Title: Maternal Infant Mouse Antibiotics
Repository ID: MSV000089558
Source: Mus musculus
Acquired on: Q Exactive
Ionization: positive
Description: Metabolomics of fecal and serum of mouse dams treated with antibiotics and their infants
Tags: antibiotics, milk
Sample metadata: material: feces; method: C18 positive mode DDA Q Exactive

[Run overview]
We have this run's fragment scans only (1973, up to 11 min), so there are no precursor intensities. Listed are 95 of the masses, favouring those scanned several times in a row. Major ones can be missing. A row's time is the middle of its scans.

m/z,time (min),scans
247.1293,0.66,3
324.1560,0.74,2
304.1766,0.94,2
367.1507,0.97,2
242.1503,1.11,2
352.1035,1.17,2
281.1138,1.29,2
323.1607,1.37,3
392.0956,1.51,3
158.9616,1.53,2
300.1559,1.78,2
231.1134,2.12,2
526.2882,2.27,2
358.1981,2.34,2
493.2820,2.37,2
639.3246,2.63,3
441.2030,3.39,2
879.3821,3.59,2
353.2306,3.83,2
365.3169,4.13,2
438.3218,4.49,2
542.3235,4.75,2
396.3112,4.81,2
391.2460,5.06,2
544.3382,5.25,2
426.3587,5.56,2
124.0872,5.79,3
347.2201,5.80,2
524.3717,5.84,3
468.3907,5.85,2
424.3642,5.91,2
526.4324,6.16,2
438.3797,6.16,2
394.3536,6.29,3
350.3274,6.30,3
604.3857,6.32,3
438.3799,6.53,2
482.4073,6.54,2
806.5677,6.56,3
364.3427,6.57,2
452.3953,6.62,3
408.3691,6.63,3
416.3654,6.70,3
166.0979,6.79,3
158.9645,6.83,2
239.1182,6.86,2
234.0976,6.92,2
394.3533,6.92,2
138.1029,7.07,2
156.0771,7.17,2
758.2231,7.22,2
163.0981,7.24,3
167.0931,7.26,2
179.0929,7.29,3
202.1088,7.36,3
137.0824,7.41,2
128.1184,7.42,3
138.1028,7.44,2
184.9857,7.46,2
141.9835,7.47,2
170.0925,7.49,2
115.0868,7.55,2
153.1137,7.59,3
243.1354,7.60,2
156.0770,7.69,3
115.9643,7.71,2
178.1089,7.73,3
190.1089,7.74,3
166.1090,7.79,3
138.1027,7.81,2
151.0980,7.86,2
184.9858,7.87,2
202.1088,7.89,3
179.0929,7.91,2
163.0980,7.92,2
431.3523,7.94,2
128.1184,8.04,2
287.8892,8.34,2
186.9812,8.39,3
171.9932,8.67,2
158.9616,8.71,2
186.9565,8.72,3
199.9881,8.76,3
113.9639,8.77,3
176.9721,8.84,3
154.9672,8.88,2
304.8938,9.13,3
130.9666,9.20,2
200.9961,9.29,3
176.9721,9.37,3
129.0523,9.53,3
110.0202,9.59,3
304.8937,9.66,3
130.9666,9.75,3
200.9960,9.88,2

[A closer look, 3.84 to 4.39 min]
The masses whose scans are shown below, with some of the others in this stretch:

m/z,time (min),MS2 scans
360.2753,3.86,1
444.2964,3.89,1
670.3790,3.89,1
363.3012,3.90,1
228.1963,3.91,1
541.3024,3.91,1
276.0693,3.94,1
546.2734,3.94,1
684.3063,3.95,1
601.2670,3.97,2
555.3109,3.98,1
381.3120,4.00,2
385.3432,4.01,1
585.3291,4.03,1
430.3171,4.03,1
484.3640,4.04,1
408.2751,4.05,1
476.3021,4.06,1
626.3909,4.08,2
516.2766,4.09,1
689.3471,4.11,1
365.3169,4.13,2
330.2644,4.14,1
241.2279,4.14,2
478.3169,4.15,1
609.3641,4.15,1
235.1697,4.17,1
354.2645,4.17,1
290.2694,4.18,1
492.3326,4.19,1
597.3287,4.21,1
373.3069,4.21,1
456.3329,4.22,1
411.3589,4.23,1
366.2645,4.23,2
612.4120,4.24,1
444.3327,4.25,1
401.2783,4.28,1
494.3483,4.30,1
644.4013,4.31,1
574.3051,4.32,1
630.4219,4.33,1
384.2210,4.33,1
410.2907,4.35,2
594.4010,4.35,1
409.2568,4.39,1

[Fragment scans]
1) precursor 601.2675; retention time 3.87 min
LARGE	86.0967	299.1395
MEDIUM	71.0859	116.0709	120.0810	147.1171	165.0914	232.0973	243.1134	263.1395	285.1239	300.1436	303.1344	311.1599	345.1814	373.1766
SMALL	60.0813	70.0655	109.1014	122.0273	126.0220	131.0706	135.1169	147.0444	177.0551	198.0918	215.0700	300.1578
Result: Tentative composition C33H37N4O7+. Class: Tetrapyrroles and derivatives.
Fragment ions: 70.0655: C4H8N+; 71.0859: C5H11+; 86.0967: C5H12N+; 109.1014: C8H13+; 116.0709: C5H10NO2+; 120.0810: C8H10N+; 131.0706: C6H11O3+; 147.1171: C11H15+; 165.0914: C10H13O2+; 215.0700: C13H11O3+; 232.0973: C13H14NO3+; 243.1134: C14H15N2O2+; 263.1395: C14H19N2O3+; 285.1239: C16H17N2O3+; 299.1395: C17H19N2O3+; 303.1344: C16H19N2O4+; 311.1599: C15H23N2O5+; 345.1814: C19H25N2O4+; 373.1766: C20H25N2O5+

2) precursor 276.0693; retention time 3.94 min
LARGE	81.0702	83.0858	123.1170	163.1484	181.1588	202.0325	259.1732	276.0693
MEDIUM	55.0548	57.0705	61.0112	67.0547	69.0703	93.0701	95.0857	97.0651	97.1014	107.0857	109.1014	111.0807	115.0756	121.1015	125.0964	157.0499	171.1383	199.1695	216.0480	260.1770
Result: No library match. Formula: undetermined. Precursor loses C2H4O2 to 216.0480. Fragments with one fitting formula: 111.0807 C7H11O+, 107.0857 C8H11+, 97.0651 C6H9O+, 95.0857 C7H11+, 93.0701 C7H9+, 81.0702 C6H9+, 69.0703 C5H9+, 67.0547 C5H7+, 57.0705 C4H9+, 55.0548 C4H7+.

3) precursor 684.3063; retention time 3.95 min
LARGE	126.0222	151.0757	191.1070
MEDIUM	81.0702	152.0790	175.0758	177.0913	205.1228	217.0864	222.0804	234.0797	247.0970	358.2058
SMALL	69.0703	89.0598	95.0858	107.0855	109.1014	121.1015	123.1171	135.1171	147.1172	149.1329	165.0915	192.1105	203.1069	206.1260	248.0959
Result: Tentative composition C33H50NO12S+. Another ion of the same compound would help confirm this.
Fragment ions: 81.0702: C6H9+; 89.0598: C4H9O2+; 95.0858: C7H11+; 109.1014: C8H13+; 126.0222: C2H8NO3S+; 135.1171: C10H15+; 149.1329: C11H17+; 151.0757: C9H11O2+; 165.0915: C10H13O2+; 175.0758: C11H11O2+; 177.0913: C11H13O2+; 191.1070: C12H15O2+; 205.1228: C13H17O2+; 217.0864: C13H13O3+; 222.0804: C8H16NO4S+; 234.0797: C9H16NO4S+; 247.0970: C14H15O4+; 358.2058: C18H32NO4S+

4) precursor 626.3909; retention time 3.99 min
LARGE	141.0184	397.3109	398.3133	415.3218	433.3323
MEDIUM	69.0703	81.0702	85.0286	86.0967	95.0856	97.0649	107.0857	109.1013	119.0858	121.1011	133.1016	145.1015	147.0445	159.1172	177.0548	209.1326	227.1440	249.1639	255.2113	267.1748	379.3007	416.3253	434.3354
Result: Tentative composition C33H56NO10+.
Fragment ions: 69.0703: C5H9+; 81.0702: C6H9+; 85.0286: C4H5O2+; 95.0856: C7H11+; 97.0649: C6H9O+; 107.0857: C8H11+; 109.1013: C8H13+; 119.0858: C9H11+; 121.1011: C9H13+; 133.1016: C10H13+; 141.0184: C6H5O4+; 145.1015: C11H13+; 147.0445: C9H7O2+; 159.1172: C12H15+; 177.0548: C10H9O3+; 209.1326: C16H17+; 227.1440: C16H19O+; 249.1639: C19H21+; 255.2113: C19H27+; 267.1748: C19H23O+; 397.3109: C27H41O2+; 415.3218: C27H43O3+; 433.3323: C27H45O4+

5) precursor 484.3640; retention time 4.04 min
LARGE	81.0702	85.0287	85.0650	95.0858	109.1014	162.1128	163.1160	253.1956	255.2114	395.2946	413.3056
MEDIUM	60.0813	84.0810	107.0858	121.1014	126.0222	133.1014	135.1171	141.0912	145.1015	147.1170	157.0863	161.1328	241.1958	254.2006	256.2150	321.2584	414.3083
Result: [M+H]+ of CAR 20:2;O2, C27H49NO6 (rule-based lipid annotation).
Fragment ions: 60.0813: C3H10N+; 81.0702: C6H9+; 84.0810: C5H10N+; 85.0287: C4H5O2+; 85.0650: C5H9O+; 95.0858: C7H11+; 107.0858: C8H11+; 109.1014: C8H13+; 121.1014: C9H13+; 133.1014: C10H13+; 135.1171: C10H15+; 141.0912: C8H13O2+; 145.1015: C11H13+; 147.1170: C11H15+; 157.0863: C8H13O3+; 161.1328: C12H17+; 162.1128: C7H16NO3+; 241.1958: C18H25+; 253.1956: C19H25+; 255.2114: C19H27+; 321.2584: C24H33+; 395.2946: C27H39O2+; 413.3056: C27H41O3+

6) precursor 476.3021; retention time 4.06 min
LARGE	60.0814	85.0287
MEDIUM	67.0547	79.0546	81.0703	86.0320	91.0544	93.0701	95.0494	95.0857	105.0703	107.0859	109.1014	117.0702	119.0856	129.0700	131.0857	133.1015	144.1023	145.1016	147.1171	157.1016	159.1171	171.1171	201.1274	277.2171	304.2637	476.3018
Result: A weak lead: CAR 20:6;O2, C27H41NO6, [M+H]+.
Fragment ions: 60.0814: C3H10N+; 67.0547: C5H7+; 79.0546: C6H7+; 81.0703: C6H9+; 85.0287: C4H5O2+; 91.0544: C7H7+; 93.0701: C7H9+; 95.0494: C6H7O+; 95.0857: C7H11+; 105.0703: C8H9+; 107.0859: C8H11+; 109.1014: C8H13+; 117.0702: C9H9+; 119.0856: C9H11+; 129.0700: C10H9+; 131.0857: C10H11+; 133.1015: C10H13+; 144.1023: C7H14NO2+; 145.1016: C11H13+; 147.1171: C11H15+; 157.1016: C12H13+; 159.1171: C12H15+; 171.1171: C13H15+; 201.1274: C14H17O+; 277.2171: C18H29O2+; 304.2637: C20H34NO+; 476.3018: precursor

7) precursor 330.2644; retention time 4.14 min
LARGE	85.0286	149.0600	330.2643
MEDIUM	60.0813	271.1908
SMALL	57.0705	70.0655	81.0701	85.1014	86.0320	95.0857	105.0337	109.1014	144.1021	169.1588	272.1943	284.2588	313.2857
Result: Level 3: CAR 11:0 | C18H35NO4 | [M+H]+.
Fragment ions: 60.0813: C3H10N+; 85.0286: C4H5O2+; 149.0600: C9H9O2+; 271.1908: C15H27O4+ (C3H9N lost); 330.2643: precursor

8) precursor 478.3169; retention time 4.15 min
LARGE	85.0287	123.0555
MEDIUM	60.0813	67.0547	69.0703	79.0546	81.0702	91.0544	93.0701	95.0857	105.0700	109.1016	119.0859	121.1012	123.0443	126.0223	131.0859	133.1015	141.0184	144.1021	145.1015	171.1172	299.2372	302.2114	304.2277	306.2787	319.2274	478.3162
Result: Tentative composition C27H44NO6+.
Fragment ions: 60.0813: C3H10N+; 67.0547: C5H7+; 69.0703: C5H9+; 79.0546: C6H7+; 81.0702: C6H9+; 85.0287: C4H5O2+; 91.0544: C7H7+; 93.0701: C7H9+; 95.0857: C7H11+; 105.0700: C8H9+; 109.1016: C8H13+; 119.0859: C9H11+; 121.1012: C9H13+; 123.0443: C7H7O2+; 131.0859: C10H11+; 133.1015: C10H13+; 141.0184: C6H5O4+; 144.1021: C7H14NO2+; 145.1015: C11H13+; 171.1172: C13H15+; 299.2372: C21H31O+; 302.2114: C19H28NO2+; 304.2277: C19H30NO2+; 319.2274: C20H31O3+; 478.3162: precursor

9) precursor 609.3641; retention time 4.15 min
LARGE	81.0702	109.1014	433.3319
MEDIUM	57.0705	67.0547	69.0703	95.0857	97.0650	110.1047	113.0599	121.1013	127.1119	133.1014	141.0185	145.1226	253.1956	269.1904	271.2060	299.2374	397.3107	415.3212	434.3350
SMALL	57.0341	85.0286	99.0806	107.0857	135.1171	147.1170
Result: The ion is C33H53O10+. Class: Steroids and steroid derivatives.
Fragment ions: 57.0341: C3H5O+; 57.0705: C4H9+; 67.0547: C5H7+; 69.0703: C5H9+; 81.0702: C6H9+; 85.0286: C4H5O2+; 95.0857: C7H11+; 97.0650: C6H9O+; 99.0806: C6H11O+; 107.0857: C8H11+; 109.1014: C8H13+; 113.0599: C6H9O2+; 121.1013: C9H13+; 127.1119: C8H15O+; 133.1014: C10H13+; 135.1171: C10H15+; 141.0185: C6H5O4+; 145.1226: C8H17O2+; 147.1170: C11H15+; 253.1956: C19H25+; 269.1904: C19H25O+; 271.2060: C19H27O+; 299.2374: C21H31O+; 397.3107: C27H41O2+; 415.3212: C27H43O3+; 433.3319: C27H45O4+

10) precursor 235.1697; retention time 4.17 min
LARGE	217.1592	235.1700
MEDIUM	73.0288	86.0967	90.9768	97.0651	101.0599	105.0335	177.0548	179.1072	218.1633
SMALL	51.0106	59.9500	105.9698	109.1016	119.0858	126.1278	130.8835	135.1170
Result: The ion is C15H23O2+.
Fragment ions: 73.0288: C3H5O2+; 97.0651: C6H9O+; 101.0599: C5H9O2+; 105.0335: C7H5O+; 135.1170: C10H15+; 179.1072: C11H15O2+ (C4H8 lost); 217.1592: C15H21O+ (H2O lost); 235.1700: precursor

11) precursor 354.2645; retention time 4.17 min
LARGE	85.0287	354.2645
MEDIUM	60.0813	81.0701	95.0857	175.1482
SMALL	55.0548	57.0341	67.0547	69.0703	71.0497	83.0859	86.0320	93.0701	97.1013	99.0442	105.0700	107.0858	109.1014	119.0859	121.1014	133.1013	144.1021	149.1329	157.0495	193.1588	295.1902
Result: Fragments are those of a acylcarnitine. Mass fits CAR 13:2, C20H35NO4, as [M+H]+.
Fragment ions: 60.0813: C3H10N+; 81.0701: C6H9+; 85.0287: C4H5O2+; 95.0857: C7H11+; 109.1014: C8H13+; 175.1482: C13H19+; 354.2645: precursor

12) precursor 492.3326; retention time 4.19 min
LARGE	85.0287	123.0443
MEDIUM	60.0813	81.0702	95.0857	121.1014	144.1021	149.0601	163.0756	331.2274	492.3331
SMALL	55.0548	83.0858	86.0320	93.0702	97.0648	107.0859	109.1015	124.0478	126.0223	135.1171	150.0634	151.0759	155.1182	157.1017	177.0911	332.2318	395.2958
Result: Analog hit: CAR 20:4 | [M+H]+ | delta +43.9898 | +CO2. So [M+H]+ of C28H45NO6. The scaffold is a hypothesis.
Fragment ions: 55.0548: C4H7+; 60.0813: C3H10N+; 81.0702: C6H9+; 83.0858: C6H11+; 85.0287: C4H5O2+; 93.0702: C7H9+; 95.0857: C7H11+; 107.0859: C8H11+; 109.1015: C8H13+; 121.1014: C9H13+; 123.0443: C7H7O2+; 135.1171: C10H15+; 144.1021: C7H14NO2+; 149.0601: C9H9O2+; 151.0759: C9H11O2+; 163.0756: C10H11O2+; 492.3331: precursor

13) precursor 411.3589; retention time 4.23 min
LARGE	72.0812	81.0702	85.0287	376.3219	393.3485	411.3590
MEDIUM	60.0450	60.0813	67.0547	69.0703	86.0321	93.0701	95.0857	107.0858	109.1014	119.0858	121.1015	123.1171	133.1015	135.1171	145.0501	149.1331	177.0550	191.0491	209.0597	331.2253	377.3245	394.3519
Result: Tentative composition C24H47N2O3+.
Fragment ions: 60.0450: C2H6NO+; 60.0813: C3H10N+; 67.0547: C5H7+; 69.0703: C5H9+; 72.0812: C4H10N+; 81.0702: C6H9+; 85.0287: C4H5O2+; 93.0701: C7H9+; 95.0857: C7H11+; 107.0858: C8H11+; 109.1014: C8H13+; 119.0858: C9H11+; 121.1015: C9H13+; 123.1171: C9H15+; 133.1015: C10H13+; 135.1171: C10H15+; 149.1331: C11H17+; 376.3219: C24H42NO2+ (H2O + NH3 lost); 393.3485: C24H45N2O2+ (H2O lost); 411.3590: precursor

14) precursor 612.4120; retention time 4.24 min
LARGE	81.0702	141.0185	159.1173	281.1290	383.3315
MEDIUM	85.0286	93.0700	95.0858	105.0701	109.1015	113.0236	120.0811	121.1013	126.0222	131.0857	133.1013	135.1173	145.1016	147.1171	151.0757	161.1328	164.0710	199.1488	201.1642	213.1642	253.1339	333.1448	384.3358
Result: Tentative composition C33H58NO9+. Another ion of the same compound would help confirm this.
Fragment ions: 81.0702: C6H9+; 85.0286: C4H5O2+; 93.0700: C7H9+; 95.0858: C7H11+; 105.0701: C8H9+; 109.1015: C8H13+; 113.0236: C5H5O3+; 120.0811: C8H10N+; 121.1013: C9H13+; 131.0857: C10H11+; 133.1013: C10H13+; 135.1173: C10H15+; 141.0185: C6H5O4+; 145.1016: C11H13+; 147.1171: C11H15+; 151.0757: C9H11O2+; 159.1173: C12H15+; 161.1328: C12H17+; 164.0710: C9H10NO2+; 199.1488: C15H19+; 201.1642: C15H21+; 213.1642: C16H21+; 383.3315: C27H43O+

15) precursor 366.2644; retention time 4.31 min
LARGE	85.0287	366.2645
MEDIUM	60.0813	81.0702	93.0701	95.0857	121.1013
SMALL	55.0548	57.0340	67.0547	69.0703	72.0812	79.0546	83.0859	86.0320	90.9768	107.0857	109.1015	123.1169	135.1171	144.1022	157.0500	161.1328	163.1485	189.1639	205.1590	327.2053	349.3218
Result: [M+H]+ of CAR 14:3, C21H35NO4 (rule-based lipid annotation).
Fragment ions: 60.0813: C3H10N+; 79.0546: C6H7+; 81.0702: C6H9+; 85.0287: C4H5O2+; 93.0701: C7H9+; 95.0857: C7H11+; 107.0857: C8H11+; 121.1013: C9H13+; 144.1022: C7H14NO2+; 163.1485: C12H19+; 366.2645: precursor

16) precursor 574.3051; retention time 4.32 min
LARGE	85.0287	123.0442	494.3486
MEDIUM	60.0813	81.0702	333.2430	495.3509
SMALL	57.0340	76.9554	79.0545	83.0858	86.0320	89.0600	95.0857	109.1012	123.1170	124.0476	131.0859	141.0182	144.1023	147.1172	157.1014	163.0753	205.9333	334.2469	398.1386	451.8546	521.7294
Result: Ion C28H48NO9S+, likely [M+H]+ of C28H47NO9S; structure open.
Chance of each structure for C28H47NO9S [M+H]+: C[N+](C)(C)CC(CC(=O)[O-])OC(=O)CCCCCCCCCCCCCCc1cc(O)cc(OS(=O)(=O)O)c1 (in silico), p=0.22; none of these, p=0.78
Fragment ions: 60.0813: C3H10N+; 81.0702: C6H9+; 85.0287: C4H5O2+; 95.0857: C7H11+; 109.1012: C8H13+; 123.0442: C7H7O2+; 333.2430: C21H33O3+; 494.3486: C28H48NO6+ (SO3 lost)

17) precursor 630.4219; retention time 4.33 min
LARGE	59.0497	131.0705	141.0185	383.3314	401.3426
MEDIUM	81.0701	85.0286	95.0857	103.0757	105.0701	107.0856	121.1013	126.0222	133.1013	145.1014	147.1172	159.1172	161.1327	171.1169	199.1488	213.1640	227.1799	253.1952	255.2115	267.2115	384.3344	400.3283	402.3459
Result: Ion C33H60NO10+, likely [M+NH4]+ of C33H56O10; structure open. Class: Steroids and steroid derivatives.
Fragment ions: 59.0497: C3H7O+; 81.0701: C6H9+; 85.0286: C4H5O2+; 95.0857: C7H11+; 103.0757: C5H11O2+; 105.0701: C8H9+; 107.0856: C8H11+; 121.1013: C9H13+; 131.0705: C6H11O3+; 133.1013: C10H13+; 141.0185: C6H5O4+; 145.1014: C11H13+; 147.1172: C11H15+; 159.1172: C12H15+; 161.1327: C12H17+; 171.1169: C13H15+; 199.1488: C15H19+; 213.1640: C16H21+; 227.1799: C17H23+; 253.1952: C19H25+; 255.2115: C19H27+; 267.2115: C20H27+; 401.3426: C27H45O2+

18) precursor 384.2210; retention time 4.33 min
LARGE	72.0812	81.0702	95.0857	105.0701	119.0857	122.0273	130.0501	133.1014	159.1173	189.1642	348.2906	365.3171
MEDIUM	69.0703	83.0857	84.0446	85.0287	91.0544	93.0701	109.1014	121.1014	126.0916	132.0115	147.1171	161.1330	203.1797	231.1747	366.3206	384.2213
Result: Tentative composition C20H34NO4S+.
Fragment ions: 69.0703: C5H9+; 72.0812: C4H10N+; 81.0702: C6H9+; 83.0857: C6H11+; 84.0446: C4H6NO+; 85.0287: C4H5O2+; 91.0544: C7H7+; 93.0701: C7H9+; 95.0857: C7H11+; 105.0701: C8H9+; 109.1014: C8H13+; 119.0857: C9H11+; 121.1014: C9H13+; 122.0273: C3H8NO2S+; 126.0916: C7H12NO+; 130.0501: C5H8NO3+; 132.0115: C4H6NO2S+; 133.1014: C10H13+; 147.1171: C11H15+; 159.1173: C12H15+; 161.1330: C12H17+; 189.1642: C14H21+; 203.1797: C15H23+; 231.1747: C16H23O+; 384.2213: precursor

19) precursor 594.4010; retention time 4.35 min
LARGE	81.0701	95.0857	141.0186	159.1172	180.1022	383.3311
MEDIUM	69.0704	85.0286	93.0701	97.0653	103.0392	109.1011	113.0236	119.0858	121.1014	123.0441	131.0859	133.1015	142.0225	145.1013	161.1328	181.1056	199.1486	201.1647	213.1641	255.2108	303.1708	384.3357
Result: Tentative composition C33H56NO8+.
Fragment ions: 69.0704: C5H9+; 81.0701: C6H9+; 85.0286: C4H5O2+; 93.0701: C7H9+; 95.0857: C7H11+; 97.0653: C6H9O+; 103.0392: C4H7O3+; 109.1011: C8H13+; 113.0236: C5H5O3+; 119.0858: C9H11+; 121.1014: C9H13+; 123.0441: C7H7O2+; 131.0859: C10H11+; 133.1015: C10H13+; 141.0186: C6H5O4+; 145.1013: C11H13+; 159.1172: C12H15+; 161.1328: C12H17+; 180.1022: C10H14NO2+; 199.1486: C15H19+; 201.1647: C15H21+; 213.1641: C16H21+; 255.2108: C19H27+; 383.3311: C27H43O+

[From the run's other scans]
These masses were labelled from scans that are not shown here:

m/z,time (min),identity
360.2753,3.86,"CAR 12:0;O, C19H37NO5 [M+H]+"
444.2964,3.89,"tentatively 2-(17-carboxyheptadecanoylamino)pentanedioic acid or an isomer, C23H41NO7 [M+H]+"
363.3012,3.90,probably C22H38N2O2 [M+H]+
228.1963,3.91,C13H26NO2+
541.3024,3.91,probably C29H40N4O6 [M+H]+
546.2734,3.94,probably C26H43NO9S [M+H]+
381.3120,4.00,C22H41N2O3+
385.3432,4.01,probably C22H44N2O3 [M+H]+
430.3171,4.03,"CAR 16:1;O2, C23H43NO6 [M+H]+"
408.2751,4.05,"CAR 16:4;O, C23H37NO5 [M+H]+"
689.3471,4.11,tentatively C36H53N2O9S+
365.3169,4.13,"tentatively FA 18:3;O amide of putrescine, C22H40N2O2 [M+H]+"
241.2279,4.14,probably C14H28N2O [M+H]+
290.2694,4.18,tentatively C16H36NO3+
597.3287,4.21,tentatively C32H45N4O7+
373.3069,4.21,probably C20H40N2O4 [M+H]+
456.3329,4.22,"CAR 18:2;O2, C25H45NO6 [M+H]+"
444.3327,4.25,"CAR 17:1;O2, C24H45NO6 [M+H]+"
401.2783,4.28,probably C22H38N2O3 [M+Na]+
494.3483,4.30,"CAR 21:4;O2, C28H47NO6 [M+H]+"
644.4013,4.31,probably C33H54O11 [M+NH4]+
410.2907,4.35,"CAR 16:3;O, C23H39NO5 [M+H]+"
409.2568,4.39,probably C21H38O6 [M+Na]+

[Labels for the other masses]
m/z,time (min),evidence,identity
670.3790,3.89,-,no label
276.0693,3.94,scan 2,no label
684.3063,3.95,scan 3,tentatively C33H50NO12S+
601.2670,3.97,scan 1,tentatively C33H37N4O7+
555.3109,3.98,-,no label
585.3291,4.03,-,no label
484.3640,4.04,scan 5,"CAR 20:2;O2, C27H49NO6 [M+H]+"
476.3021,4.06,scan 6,"tentatively CAR 20:6;O2, C27H41NO6 [M+H]+"
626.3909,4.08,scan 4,tentatively C33H56NO10+
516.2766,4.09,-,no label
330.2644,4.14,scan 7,"CAR 11:0, C18H35NO4 [M+H]+"
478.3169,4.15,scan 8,tentatively C27H44NO6+
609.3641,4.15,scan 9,C33H53O10+
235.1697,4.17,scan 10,C15H23O2+
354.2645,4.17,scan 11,"CAR 13:2, C20H35NO4 [M+H]+"
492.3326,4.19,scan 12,probably C28H45NO6 [M+H]+
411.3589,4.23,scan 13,tentatively C24H47N2O3+
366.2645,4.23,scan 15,"CAR 14:3, C21H35NO4 [M+H]+"
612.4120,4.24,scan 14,tentatively C33H58NO9+
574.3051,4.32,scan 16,probably C28H47NO9S [M+H]+
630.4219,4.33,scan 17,probably C33H56O10 [M+NH4]+
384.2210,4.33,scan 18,tentatively C20H34NO4S+
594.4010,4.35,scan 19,tentatively C33H56NO8+